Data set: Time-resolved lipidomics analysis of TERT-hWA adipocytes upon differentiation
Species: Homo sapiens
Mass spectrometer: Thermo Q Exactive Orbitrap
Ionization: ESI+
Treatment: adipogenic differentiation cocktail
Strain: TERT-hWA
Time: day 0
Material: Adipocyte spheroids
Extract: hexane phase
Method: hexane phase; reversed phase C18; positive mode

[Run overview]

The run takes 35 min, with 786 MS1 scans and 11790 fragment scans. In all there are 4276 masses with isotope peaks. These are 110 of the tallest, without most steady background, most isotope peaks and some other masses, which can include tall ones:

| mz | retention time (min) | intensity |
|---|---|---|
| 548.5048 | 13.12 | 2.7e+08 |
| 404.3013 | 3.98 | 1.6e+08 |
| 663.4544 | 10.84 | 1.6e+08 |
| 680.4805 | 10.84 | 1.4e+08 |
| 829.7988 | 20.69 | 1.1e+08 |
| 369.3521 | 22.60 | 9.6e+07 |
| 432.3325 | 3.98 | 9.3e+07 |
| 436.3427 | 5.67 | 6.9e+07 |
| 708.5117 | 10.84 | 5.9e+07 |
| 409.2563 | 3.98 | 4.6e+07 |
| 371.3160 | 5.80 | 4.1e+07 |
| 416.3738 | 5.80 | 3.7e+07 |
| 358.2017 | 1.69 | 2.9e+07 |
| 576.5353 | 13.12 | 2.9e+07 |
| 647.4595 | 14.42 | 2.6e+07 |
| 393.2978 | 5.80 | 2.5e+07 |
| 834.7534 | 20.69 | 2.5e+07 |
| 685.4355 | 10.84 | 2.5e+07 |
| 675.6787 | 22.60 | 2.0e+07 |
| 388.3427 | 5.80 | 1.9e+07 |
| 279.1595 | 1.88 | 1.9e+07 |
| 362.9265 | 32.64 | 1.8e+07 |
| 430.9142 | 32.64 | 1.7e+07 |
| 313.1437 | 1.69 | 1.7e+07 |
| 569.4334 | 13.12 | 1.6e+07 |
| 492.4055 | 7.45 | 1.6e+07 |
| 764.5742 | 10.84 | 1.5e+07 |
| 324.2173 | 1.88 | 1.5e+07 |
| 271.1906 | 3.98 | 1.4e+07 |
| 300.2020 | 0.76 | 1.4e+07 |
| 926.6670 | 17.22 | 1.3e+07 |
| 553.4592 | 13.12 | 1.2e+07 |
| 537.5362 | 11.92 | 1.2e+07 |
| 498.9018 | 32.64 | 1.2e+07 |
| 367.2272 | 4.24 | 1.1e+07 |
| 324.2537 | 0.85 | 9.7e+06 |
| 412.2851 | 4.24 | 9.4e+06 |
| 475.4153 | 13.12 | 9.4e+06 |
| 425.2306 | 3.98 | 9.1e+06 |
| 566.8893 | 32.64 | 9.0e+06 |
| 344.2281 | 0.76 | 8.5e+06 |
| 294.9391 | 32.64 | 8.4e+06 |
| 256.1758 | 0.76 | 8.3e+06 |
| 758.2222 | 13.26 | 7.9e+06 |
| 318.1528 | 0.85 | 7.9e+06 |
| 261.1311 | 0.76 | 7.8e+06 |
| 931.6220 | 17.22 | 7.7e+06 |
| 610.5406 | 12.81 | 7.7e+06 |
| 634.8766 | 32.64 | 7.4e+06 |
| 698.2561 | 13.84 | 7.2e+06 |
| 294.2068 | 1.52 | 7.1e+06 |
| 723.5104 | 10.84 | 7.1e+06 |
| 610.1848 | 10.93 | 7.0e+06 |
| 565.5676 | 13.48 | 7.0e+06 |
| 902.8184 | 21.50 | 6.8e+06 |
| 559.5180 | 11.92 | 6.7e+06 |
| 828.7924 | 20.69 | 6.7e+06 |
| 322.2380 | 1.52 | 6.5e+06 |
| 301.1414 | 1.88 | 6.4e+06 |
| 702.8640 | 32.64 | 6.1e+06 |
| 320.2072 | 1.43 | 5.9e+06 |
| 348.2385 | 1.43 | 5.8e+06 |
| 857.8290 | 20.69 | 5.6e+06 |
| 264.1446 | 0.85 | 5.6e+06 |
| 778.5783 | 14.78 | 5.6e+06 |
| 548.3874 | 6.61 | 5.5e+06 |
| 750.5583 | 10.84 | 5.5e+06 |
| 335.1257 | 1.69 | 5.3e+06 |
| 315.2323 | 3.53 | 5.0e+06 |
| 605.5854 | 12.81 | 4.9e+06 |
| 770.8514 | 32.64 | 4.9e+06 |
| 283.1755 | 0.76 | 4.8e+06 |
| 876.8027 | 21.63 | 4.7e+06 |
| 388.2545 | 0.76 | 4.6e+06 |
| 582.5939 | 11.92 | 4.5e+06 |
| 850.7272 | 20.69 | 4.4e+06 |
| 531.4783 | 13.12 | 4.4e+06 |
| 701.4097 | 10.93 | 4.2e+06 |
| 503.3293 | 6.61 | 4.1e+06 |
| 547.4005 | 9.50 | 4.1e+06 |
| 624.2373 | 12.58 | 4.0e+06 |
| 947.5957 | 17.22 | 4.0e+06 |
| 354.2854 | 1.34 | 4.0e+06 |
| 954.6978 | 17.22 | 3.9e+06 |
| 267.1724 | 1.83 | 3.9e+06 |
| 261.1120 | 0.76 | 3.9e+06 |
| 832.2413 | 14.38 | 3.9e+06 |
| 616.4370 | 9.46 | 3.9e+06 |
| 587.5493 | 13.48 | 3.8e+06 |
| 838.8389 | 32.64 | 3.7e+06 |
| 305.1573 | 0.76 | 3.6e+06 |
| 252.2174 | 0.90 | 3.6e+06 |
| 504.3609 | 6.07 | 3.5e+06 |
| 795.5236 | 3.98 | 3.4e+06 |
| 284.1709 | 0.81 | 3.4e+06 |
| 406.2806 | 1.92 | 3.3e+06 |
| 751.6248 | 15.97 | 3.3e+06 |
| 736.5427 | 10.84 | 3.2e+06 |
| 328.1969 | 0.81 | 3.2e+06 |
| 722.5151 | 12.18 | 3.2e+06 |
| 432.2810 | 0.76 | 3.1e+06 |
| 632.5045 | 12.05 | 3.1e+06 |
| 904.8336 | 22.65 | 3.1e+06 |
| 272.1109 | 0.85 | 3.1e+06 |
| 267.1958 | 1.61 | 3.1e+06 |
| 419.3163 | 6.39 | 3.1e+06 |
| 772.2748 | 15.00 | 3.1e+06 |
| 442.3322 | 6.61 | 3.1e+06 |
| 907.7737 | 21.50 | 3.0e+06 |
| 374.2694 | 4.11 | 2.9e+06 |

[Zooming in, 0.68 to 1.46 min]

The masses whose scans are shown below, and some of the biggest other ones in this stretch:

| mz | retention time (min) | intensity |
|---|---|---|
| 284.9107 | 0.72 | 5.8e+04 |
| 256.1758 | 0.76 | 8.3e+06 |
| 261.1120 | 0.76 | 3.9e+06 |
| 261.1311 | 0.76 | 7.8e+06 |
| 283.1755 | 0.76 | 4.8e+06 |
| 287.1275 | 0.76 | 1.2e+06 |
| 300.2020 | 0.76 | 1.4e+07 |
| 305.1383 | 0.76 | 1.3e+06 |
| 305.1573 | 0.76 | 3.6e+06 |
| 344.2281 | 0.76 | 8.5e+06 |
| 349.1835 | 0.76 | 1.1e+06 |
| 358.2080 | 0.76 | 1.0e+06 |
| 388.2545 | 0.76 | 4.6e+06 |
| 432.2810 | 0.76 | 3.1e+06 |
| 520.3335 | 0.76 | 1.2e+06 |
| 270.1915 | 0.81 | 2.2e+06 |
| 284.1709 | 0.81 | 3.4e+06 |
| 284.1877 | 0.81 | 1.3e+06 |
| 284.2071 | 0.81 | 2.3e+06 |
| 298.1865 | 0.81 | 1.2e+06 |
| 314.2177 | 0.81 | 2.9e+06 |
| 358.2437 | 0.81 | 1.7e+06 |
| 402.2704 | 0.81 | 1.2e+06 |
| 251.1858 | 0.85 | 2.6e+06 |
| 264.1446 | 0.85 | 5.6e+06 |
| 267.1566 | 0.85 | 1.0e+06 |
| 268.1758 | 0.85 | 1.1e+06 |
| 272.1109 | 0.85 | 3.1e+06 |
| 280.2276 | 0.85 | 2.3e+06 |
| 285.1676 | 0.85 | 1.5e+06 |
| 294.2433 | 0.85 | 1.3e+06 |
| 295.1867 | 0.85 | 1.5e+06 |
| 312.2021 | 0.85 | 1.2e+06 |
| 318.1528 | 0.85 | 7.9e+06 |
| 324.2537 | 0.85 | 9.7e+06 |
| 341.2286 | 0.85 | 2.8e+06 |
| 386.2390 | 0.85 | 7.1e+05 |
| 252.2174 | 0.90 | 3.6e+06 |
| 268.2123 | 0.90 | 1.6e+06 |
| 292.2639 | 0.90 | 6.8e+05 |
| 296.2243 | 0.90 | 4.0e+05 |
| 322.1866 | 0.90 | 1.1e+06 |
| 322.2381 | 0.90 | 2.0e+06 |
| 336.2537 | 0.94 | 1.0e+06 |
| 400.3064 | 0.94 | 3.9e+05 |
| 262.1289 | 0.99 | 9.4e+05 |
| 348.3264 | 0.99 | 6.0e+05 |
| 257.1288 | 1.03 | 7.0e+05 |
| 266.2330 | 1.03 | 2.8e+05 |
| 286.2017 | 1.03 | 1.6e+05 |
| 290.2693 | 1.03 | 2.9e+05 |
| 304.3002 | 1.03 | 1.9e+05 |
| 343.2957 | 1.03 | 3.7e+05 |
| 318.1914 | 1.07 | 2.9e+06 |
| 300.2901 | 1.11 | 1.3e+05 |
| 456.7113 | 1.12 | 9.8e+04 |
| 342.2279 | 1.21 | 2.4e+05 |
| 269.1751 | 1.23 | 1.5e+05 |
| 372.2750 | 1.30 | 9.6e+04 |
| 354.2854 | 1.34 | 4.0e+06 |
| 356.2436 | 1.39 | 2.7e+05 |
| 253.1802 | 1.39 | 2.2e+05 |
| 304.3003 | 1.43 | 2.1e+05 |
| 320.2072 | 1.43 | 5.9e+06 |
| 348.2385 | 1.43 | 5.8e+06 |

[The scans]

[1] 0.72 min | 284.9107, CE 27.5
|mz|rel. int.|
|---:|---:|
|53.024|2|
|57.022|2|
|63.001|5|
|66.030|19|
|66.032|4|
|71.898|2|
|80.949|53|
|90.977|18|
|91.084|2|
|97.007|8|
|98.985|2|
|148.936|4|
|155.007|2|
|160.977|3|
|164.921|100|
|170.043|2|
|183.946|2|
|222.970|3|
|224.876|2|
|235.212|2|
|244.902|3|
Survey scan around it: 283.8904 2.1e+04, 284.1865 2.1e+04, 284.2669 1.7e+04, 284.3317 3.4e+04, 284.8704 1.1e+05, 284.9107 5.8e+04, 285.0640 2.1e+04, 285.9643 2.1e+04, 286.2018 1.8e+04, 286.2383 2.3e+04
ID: Reads as inorganic or metal-containing ion. (p = 0.80) The spectrum may be mixed.

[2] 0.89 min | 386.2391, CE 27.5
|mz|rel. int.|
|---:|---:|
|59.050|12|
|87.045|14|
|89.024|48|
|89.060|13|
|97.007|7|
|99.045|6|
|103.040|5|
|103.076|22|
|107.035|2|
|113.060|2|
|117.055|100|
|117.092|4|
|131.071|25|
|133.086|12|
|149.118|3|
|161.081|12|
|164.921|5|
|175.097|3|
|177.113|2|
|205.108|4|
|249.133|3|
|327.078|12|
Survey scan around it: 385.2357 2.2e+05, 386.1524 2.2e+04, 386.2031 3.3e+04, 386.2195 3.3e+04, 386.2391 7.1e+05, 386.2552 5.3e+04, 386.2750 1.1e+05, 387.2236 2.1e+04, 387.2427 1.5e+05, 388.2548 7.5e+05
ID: Likely formula C16H32O9 ([M+NH4]+, ion C16H36NO9+). (p = 0.99). Likely class: Carboxylic acids and derivatives.
Structure candidates for C16H32O9 [M+NH4]+, most likely first: CCOC(=O)COCCOCCOCCOCCOCCOCCO (0.07); COCCOCCOCCOCCOCCOCCOCCC(=O)O (0.05); CCOC(=O)OCCOCCOCCOCCOCCOCCOC (0.03); something else (0.85)
Fragment ions: m/z 59.050 C3H7O+; m/z 87.045 C4H7O2+; m/z 89.024 C3H5O3+; m/z 89.060 C4H9O2+; m/z 99.045 C5H7O2+; m/z 103.040 C4H7O3+; m/z 103.076 C5H11O2+; m/z 117.055 C5H9O3+; m/z 117.092 C6H13O2+; m/z 131.071 C6H11O3+; m/z 133.086 C6H13O3+; m/z 161.081 C7H13O4+

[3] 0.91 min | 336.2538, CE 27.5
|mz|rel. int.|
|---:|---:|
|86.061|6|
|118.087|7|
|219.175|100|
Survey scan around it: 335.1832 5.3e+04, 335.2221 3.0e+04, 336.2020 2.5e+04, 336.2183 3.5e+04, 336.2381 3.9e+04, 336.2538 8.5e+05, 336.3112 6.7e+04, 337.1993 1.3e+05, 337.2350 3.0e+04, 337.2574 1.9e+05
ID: Composition C20H34NO3+; not identified further. (p = 1.00).
Fragment ions: m/z 86.061 C4H8NO+; m/z 118.087 C5H12NO2+; m/z 219.175 C15H23O+

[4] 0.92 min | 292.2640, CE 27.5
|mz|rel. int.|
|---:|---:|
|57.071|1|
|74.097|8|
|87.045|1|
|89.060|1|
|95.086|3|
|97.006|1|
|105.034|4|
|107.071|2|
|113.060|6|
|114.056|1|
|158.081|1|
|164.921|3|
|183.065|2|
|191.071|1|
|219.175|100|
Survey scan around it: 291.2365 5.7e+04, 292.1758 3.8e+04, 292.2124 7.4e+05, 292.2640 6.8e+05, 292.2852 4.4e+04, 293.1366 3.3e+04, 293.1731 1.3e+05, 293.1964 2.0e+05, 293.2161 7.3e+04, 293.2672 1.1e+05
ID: Composition C19H34NO+; not identified further. (p = 1.00). Likely class: Benzene and substituted derivatives.
Fragment ions: m/z 74.097 C4H12N+; m/z 105.034 C7H5O+; m/z 219.175 C15H23O+

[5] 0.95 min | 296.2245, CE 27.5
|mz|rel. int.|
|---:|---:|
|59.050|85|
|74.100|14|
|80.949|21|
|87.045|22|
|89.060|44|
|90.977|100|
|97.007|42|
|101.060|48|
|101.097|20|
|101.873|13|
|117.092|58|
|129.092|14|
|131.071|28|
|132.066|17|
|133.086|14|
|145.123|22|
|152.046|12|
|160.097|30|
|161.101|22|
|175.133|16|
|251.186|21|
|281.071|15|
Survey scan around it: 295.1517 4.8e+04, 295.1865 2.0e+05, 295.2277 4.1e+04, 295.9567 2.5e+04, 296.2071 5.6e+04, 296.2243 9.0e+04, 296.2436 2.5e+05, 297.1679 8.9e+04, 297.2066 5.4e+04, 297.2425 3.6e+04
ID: Fragments with one fitting formula: 145.123 C8H17O2+, 132.066 C5H10NO3+, 129.092 C7H13O2+, 117.092 C6H13O2+, 101.097 C6H13O+, 101.060 C5H9O2+. The spectrum may be mixed.

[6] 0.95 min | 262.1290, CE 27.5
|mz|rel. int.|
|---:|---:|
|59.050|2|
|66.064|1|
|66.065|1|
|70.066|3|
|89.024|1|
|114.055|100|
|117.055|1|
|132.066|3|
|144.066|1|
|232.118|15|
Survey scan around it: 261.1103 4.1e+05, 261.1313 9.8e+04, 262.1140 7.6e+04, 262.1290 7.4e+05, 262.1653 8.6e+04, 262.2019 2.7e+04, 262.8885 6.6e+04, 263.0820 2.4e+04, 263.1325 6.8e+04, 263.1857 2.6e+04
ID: Composition C11H20NO6+; not identified further. (p = 0.98).
Fragment ions: m/z 114.055 C5H8NO2+; m/z 232.118 C10H18NO5+

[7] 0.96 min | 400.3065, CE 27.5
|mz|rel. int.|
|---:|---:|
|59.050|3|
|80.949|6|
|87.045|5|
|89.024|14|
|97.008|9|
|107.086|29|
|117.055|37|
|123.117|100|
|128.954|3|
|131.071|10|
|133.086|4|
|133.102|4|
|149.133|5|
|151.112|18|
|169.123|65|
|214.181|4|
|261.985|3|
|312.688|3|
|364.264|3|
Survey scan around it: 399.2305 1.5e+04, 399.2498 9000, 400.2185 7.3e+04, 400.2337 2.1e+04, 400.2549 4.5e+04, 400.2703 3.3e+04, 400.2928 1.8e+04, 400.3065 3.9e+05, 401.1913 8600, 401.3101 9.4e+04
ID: Best ion formula, uncertain: C22H42NO5+. (p = 0.63).
Fragment ions: m/z 87.045 C4H7O2+; m/z 89.024 C3H5O3+; m/z 107.086 C8H11+; m/z 117.055 C5H9O3+; m/z 123.117 C9H15+; m/z 131.071 C6H11O3+; m/z 149.133 C11H17+; m/z 151.112 C10H15O+; m/z 169.123 C10H17O2+

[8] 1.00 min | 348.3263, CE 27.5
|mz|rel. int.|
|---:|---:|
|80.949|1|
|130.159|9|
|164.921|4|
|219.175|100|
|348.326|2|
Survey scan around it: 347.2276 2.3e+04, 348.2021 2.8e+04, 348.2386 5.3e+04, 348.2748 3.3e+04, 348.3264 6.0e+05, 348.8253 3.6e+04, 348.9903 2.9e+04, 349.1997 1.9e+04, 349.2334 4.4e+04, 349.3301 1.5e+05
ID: Composition C23H42NO+; not identified further. (p = 0.99).
Fragment ions: m/z 130.159 C8H20N+; m/z 219.175 C15H23O+; m/z 348.326 precursor

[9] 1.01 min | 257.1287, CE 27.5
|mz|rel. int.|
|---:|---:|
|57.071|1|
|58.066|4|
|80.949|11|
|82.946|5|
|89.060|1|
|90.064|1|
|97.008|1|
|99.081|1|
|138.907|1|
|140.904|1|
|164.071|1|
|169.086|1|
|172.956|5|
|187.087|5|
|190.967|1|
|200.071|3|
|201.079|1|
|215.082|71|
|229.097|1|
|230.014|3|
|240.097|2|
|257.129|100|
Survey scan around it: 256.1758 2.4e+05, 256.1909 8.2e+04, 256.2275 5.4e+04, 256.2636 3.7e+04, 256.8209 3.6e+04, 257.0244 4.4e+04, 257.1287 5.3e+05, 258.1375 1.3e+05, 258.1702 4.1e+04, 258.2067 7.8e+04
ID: Composition C15H17N2O2+; not identified further. (p = 0.98).
Fragment ions: m/z 58.066 C3H8N+; m/z 187.087 C11H11N2O+; m/z 215.082 C12H11N2O2+; m/z 257.129 precursor

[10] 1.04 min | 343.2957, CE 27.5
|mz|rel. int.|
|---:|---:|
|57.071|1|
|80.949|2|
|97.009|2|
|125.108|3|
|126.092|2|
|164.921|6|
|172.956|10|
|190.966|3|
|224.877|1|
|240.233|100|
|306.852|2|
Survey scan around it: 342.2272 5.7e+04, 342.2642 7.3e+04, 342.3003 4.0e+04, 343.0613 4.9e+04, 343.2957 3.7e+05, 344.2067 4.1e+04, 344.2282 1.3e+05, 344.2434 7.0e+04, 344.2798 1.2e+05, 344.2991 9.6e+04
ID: Composition C19H39N2O3+; not identified further. (p = 0.99). Likely class: Carboxylic acids and derivatives.
Fragment ions: m/z 240.233 C15H30NO+

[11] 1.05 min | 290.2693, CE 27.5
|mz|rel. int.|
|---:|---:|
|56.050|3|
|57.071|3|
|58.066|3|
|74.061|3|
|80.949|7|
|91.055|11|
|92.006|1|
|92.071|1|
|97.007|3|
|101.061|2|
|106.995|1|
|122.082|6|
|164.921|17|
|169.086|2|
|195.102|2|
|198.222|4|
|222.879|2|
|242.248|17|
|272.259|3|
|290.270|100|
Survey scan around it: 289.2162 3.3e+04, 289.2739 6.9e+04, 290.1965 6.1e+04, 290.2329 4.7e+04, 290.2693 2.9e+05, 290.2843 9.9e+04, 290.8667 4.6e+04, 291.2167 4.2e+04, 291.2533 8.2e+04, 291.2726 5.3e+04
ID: Composition C16H36NO3+; not identified further. (p = 0.95). Likely class: Organonitrogen compounds.
Fragment ions: m/z 56.050 C3H6N+; m/z 57.071 C4H9+; m/z 58.066 C3H8N+; m/z 74.061 C3H8NO+; m/z 91.055 C7H7+; m/z 92.071 C3H10NO2+; m/z 101.061 C5H9O2+; m/z 122.082 C4H12NO3+; m/z 198.222 C13H28N+; m/z 242.248 C15H32NO+; m/z 272.259 C16H34NO2+; m/z 290.270 precursor

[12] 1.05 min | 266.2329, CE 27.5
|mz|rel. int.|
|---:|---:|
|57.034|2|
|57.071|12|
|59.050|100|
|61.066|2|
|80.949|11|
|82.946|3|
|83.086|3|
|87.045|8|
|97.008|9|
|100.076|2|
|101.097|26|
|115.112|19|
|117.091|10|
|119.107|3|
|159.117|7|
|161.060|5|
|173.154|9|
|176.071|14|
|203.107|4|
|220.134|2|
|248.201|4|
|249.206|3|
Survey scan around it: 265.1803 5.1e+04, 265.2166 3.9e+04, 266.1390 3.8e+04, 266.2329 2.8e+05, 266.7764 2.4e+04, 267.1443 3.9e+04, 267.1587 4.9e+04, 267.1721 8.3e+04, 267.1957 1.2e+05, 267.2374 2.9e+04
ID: Likely formula C13H28O4 ([M+NH4]+, ion C13H32NO4+). (p = 0.98). Likely class: Organooxygen compounds.
Structure candidates for C13H28O4 [M+NH4]+, most likely first: Tri(propylene glycol) butyl ether, CCCCOCC(C)OCC(C)OCC(C)O (0.16); 3-[3-(3-butoxypropoxy)propoxy]propan-1-ol, CCCCOCCCOCCCOCCCO (0.14); 2-[2-(2-butoxypropoxy)propoxy]propan-1-ol, CCCCOC(C)COC(C)COC(C)CO (0.03); something else (0.67)
Fragment ions: m/z 57.071 C4H9+; m/z 59.050 C3H7O+; m/z 87.045 C4H7O2+; m/z 101.097 C6H13O+; m/z 115.112 C7H15O+; m/z 117.091 C6H13O2+; m/z 173.154 C10H21O2+

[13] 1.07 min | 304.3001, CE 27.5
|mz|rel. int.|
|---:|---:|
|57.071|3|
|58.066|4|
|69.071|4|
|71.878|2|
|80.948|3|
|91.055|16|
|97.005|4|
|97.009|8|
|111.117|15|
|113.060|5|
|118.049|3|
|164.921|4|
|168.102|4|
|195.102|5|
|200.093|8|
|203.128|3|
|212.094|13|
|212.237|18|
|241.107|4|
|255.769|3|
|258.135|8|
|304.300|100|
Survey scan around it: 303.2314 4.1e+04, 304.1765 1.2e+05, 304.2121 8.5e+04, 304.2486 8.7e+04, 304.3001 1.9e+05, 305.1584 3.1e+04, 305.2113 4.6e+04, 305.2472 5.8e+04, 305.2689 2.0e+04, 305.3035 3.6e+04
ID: Likely Benzododecinium, CCCCCCCCCCCC[N+](C)(C)Cc1ccccc1 or a close isomer (C21H38N, [M]+). The spectrum may be mixed.

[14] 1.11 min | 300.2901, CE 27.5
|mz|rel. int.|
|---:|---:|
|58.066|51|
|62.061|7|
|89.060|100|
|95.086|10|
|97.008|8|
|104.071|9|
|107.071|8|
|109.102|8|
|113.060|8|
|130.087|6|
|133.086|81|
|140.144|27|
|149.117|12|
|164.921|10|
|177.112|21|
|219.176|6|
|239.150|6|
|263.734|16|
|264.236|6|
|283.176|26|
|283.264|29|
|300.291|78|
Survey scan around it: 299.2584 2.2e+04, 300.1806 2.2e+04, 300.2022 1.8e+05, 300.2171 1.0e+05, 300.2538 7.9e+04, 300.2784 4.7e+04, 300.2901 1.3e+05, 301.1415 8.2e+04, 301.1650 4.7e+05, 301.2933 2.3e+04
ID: Composition C18H38NO2+; not identified further. (p = 0.99).
Fragment ions: m/z 58.066 C3H8N+; m/z 62.061 C2H8NO+; m/z 95.086 C7H11+; m/z 104.071 C4H10NO2+; m/z 109.102 C8H13+; m/z 113.060 C6H9O2+; m/z 130.087 C6H12NO2+; m/z 140.144 C9H18N+; m/z 283.264 C18H35O2+; m/z 300.291 precursor

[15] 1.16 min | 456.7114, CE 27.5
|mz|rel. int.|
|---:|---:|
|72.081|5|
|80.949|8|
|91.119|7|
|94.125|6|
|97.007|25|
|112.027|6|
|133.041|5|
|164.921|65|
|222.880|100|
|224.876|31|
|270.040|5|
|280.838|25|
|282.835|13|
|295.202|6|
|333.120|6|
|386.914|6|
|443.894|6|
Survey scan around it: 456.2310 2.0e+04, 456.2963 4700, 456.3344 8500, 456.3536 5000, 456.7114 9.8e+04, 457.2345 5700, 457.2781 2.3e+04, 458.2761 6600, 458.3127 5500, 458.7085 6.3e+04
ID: Reads as inorganic or metal-containing ion. (p = 0.80)

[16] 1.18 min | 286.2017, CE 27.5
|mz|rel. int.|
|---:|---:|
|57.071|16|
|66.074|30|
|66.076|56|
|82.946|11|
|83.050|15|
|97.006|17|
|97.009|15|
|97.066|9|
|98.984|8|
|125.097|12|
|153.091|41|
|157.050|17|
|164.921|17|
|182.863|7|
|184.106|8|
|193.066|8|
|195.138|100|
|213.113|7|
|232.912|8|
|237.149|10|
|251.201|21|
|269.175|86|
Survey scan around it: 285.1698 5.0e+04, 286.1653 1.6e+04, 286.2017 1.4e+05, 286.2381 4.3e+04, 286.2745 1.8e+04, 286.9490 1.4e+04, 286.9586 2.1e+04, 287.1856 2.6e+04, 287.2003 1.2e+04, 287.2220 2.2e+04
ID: Likely formula C15H24O4 ([M+NH4]+, ion C15H28NO4+). (p = 0.93).
Fragment ions: m/z 57.071 C4H9+; m/z 83.050 C5H7O+; m/z 97.066 C6H9O+; m/z 125.097 C8H13O+; m/z 153.091 C9H13O2+; m/z 157.050 C7H9O4+; m/z 195.138 C12H19O2+; m/z 213.113 C11H17O4+; m/z 237.149 C14H21O3+; m/z 269.175 C15H25O4+

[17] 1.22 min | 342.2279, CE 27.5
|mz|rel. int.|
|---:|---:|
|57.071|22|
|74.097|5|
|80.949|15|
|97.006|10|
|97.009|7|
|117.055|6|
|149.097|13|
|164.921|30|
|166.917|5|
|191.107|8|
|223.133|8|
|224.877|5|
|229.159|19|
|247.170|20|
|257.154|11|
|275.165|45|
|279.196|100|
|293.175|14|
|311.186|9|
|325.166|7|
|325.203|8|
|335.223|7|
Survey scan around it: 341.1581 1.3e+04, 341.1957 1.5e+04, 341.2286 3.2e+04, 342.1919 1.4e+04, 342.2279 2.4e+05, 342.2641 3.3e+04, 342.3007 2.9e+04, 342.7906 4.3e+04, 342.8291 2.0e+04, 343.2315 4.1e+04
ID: Likely formula C18H28O5 ([M+NH4]+, ion C18H32NO5+). (p = 0.97).
Fragment ions: m/z 57.071 C4H9+; m/z 117.055 C5H9O3+; m/z 149.097 C10H13O+; m/z 223.133 C13H19O3+; m/z 229.159 C16H21O+; m/z 247.170 C16H23O2+; m/z 257.154 C17H21O2+; m/z 275.165 C17H23O3+; m/z 279.196 C17H27O3+; m/z 293.175 C17H25O4+; m/z 311.186 C17H27O5+; m/z 325.203 C18H29O5+

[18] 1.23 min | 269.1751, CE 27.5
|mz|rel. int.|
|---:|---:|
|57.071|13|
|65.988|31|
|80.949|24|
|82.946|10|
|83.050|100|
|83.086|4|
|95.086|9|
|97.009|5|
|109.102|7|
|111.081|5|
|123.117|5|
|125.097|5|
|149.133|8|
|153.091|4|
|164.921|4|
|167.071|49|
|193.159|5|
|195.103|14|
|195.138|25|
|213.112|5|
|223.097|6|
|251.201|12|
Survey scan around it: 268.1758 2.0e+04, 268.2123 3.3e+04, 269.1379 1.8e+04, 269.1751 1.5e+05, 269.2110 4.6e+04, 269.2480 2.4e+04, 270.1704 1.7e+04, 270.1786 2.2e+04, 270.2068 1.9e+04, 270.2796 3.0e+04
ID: Composition C15H25O4+; not identified further. (p = 0.90).
Fragment ions: m/z 57.071 C4H9+; m/z 83.050 C5H7O+; m/z 83.086 C6H11+; m/z 95.086 C7H11+; m/z 109.102 C8H13+; m/z 111.081 C7H11O+; m/z 123.117 C9H15+; m/z 125.097 C8H13O+; m/z 149.133 C11H17+; m/z 153.091 C9H13O2+; m/z 167.071 C9H11O3+; m/z 193.159 C13H21O+; m/z 195.103 C11H15O3+; m/z 195.138 C12H19O2+; m/z 213.112 C11H17O4+

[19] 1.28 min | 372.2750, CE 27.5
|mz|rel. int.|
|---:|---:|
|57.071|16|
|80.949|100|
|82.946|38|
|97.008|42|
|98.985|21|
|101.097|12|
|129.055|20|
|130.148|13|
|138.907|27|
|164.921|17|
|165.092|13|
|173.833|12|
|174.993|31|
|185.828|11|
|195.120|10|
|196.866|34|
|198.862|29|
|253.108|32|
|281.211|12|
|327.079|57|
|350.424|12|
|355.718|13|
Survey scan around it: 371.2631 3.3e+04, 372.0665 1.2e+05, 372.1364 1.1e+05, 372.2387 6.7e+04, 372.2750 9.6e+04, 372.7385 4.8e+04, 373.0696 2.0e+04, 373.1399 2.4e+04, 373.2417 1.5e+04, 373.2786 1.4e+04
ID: Fragments with one fitting formula: 165.092 C10H13O2+, 129.055 C6H9O3+, 101.097 C6H13O+. The spectrum may be mixed.

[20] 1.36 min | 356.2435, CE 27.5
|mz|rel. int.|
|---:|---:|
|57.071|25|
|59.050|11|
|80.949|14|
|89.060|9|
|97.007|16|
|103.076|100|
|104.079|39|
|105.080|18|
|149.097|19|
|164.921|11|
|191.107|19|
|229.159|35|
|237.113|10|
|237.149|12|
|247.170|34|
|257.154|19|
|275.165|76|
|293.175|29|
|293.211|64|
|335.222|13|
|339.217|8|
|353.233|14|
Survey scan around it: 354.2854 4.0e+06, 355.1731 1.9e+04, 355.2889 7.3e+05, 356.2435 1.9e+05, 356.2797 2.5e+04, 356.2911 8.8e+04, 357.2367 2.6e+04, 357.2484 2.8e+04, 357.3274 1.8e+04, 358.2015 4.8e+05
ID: Likely formula C19H30O5 ([M+NH4]+, ion C19H34NO5+). (p = 0.91).
Fragment ions: m/z 57.071 C4H9+; m/z 59.050 C3H7O+; m/z 103.076 C5H11O2+; m/z 149.097 C10H13O+; m/z 191.107 C12H15O2+; m/z 229.159 C16H21O+; m/z 237.149 C14H21O3+; m/z 247.170 C16H23O2+; m/z 257.154 C17H21O2+; m/z 275.165 C17H23O3+; m/z 293.175 C17H25O4+; m/z 293.211 C18H29O3+; m/z 339.217 C19H31O5+

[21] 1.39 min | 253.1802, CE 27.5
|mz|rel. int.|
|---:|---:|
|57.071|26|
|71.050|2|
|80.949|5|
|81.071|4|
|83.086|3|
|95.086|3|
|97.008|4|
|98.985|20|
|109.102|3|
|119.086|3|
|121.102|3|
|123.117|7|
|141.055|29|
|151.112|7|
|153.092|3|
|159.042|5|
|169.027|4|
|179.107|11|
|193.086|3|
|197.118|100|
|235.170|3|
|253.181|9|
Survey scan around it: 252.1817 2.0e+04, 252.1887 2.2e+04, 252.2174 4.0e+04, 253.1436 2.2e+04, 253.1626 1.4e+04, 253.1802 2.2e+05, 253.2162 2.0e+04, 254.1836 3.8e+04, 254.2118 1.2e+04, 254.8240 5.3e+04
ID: Likely formula C15H24O3 ([M+H]+, ion C15H25O3+). (p = 0.96).
Fragment ions: m/z 57.071 C4H9+; m/z 123.117 C9H15+; m/z 141.055 C7H9O3+; m/z 151.112 C10H15O+; m/z 179.107 C11H15O2+; m/z 197.118 C11H17O3+; m/z 253.181 precursor

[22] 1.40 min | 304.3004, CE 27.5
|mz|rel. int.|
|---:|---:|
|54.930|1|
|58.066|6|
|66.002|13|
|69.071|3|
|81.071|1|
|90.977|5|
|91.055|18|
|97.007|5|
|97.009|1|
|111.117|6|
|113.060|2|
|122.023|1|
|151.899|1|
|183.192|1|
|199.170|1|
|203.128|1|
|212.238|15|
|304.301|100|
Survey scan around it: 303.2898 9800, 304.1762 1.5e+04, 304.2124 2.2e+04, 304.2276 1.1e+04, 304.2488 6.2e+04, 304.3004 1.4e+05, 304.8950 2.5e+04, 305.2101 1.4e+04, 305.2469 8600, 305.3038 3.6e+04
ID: Composition C21H38N+; not identified further. (p = 1.00).
Fragment ions: m/z 58.066 C3H8N+; m/z 69.071 C5H9+; m/z 81.071 C6H9+; m/z 91.055 C7H7+; m/z 111.117 C8H15+; m/z 212.238 C14H30N+; m/z 304.301 precursor

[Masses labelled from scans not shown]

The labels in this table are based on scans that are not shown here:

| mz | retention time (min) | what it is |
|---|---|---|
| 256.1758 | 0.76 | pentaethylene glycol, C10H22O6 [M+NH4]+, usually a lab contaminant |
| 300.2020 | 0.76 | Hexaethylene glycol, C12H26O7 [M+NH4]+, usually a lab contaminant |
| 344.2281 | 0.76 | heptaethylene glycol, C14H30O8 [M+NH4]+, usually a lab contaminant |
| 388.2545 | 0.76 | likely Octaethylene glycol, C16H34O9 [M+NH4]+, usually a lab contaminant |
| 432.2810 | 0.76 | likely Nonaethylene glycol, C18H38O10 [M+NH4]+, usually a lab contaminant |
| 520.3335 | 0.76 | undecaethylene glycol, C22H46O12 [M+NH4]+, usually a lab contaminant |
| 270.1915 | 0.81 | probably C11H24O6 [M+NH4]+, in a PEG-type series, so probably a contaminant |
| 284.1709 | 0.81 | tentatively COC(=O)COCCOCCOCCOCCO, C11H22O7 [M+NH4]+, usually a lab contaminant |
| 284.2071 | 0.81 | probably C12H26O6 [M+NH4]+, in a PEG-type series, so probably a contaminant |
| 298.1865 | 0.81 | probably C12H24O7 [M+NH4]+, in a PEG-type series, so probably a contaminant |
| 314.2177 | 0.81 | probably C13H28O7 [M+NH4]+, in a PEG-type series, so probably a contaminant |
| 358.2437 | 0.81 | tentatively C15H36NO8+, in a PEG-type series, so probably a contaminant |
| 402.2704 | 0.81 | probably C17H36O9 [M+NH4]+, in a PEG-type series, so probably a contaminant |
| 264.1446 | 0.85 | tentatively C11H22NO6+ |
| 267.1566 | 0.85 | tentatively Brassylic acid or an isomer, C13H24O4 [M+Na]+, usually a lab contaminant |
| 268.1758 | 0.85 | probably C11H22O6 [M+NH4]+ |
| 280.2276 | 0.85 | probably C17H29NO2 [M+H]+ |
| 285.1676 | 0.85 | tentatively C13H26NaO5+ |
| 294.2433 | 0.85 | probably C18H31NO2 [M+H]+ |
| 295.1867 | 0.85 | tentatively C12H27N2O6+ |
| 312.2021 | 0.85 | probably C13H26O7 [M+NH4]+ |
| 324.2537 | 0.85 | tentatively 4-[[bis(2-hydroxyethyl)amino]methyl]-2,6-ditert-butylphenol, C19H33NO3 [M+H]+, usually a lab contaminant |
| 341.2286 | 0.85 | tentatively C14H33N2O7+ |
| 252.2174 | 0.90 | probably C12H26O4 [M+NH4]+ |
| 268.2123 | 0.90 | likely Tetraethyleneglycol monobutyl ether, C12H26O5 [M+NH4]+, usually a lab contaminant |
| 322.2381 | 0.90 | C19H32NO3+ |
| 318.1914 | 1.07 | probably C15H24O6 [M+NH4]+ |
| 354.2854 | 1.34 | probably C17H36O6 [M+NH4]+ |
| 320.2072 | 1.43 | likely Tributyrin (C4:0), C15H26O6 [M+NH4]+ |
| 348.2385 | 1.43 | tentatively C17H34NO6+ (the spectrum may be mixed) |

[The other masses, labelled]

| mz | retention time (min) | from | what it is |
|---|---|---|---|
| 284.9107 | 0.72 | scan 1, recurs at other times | probably an inorganic or metal-containing ion (perhaps background, or a peak's tail) |
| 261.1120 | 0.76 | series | probably a PEG-type polymer or detergent, one of a series 44.026 Da apart in neutral mass |
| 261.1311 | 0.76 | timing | probably [M+Na]+ of the molecule that gives 256.1758 (pentaethylene glycol), usually a lab contaminant |
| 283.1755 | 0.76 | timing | probably [M+H]+ of the molecule that gives 300.2020 (Hexaethylene glycol), usually a lab contaminant |
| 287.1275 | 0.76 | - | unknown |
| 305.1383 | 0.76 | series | probably a PEG-type polymer or detergent, one of a series 44.026 Da apart in neutral mass |
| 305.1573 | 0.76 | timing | probably [M+Na]+ of the molecule that gives 300.2020 (Hexaethylene glycol), usually a lab contaminant |
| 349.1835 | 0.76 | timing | probably [M+Na]+ of the molecule that gives 344.2281 (heptaethylene glycol), usually a lab contaminant |
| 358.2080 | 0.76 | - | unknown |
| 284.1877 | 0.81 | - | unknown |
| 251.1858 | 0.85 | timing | probably [M+H]+ of the molecule that gives 268.2123 (likely Tetraethyleneglycol monobutyl ether), usually a lab contaminant |
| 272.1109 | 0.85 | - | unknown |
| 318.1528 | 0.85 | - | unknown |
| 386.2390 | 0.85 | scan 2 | probably C16H32O9 [M+NH4]+, in a PEG-type series, so probably a contaminant |
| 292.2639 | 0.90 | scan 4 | C19H34NO+ |
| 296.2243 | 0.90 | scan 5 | unknown |
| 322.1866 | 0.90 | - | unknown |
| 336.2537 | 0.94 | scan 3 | C20H34NO3+ |
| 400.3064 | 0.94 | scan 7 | tentatively C22H42NO5+ |
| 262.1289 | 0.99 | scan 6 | C11H20NO6+ |
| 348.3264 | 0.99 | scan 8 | C23H42NO+ |
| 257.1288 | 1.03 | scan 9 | C15H17N2O2+ |
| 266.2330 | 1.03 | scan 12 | probably C13H28O4 [M+NH4]+ |
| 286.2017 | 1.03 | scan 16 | probably C15H24O4 [M+NH4]+ |
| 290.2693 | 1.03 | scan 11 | C16H36NO3+ |
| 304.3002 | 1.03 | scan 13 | likely Benzododecinium or an isomer, C21H38N [M]+ (the spectrum may be mixed), usually a lab contaminant |
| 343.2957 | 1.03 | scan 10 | C19H39N2O3+ |
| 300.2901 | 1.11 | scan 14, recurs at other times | C18H38NO2+ (perhaps background, or a peak's tail) |
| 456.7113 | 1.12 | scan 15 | probably an inorganic or metal-containing ion |
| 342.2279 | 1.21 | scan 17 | probably C18H28O5 [M+NH4]+ |
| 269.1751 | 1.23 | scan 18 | C15H25O4+ |
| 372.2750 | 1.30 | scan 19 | unknown |
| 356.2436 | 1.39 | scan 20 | probably C19H30O5 [M+NH4]+ |
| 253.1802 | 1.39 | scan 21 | probably C15H24O3 [M+H]+ |
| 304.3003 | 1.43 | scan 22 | C21H38N+ |

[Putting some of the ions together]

- At 0.76 min, 3 masses probably come from one molecule, Hexaethylene glycol (C12H26O7), usually a lab contaminant: 300.2020 [M+NH4]+, 283.1755 [M+H]+ and 305.1573 [M+Na]+.
- At 0.76 min, 2 masses probably come from one molecule, heptaethylene glycol (C14H30O8), usually a lab contaminant: 344.2281 [M+NH4]+ and 349.1835 [M+Na]+.
- At 0.76 min, 2 masses probably come from one molecule, pentaethylene glycol (C10H22O6), usually a lab contaminant: 256.1758 [M+NH4]+ and 261.1311 [M+Na]+.
- At 0.90 min, 2 masses probably come from one molecule, likely Tetraethyleneglycol monobutyl ether (C12H26O5), usually a lab contaminant: 268.2123 [M+NH4]+ and 251.1858 [M+H]+.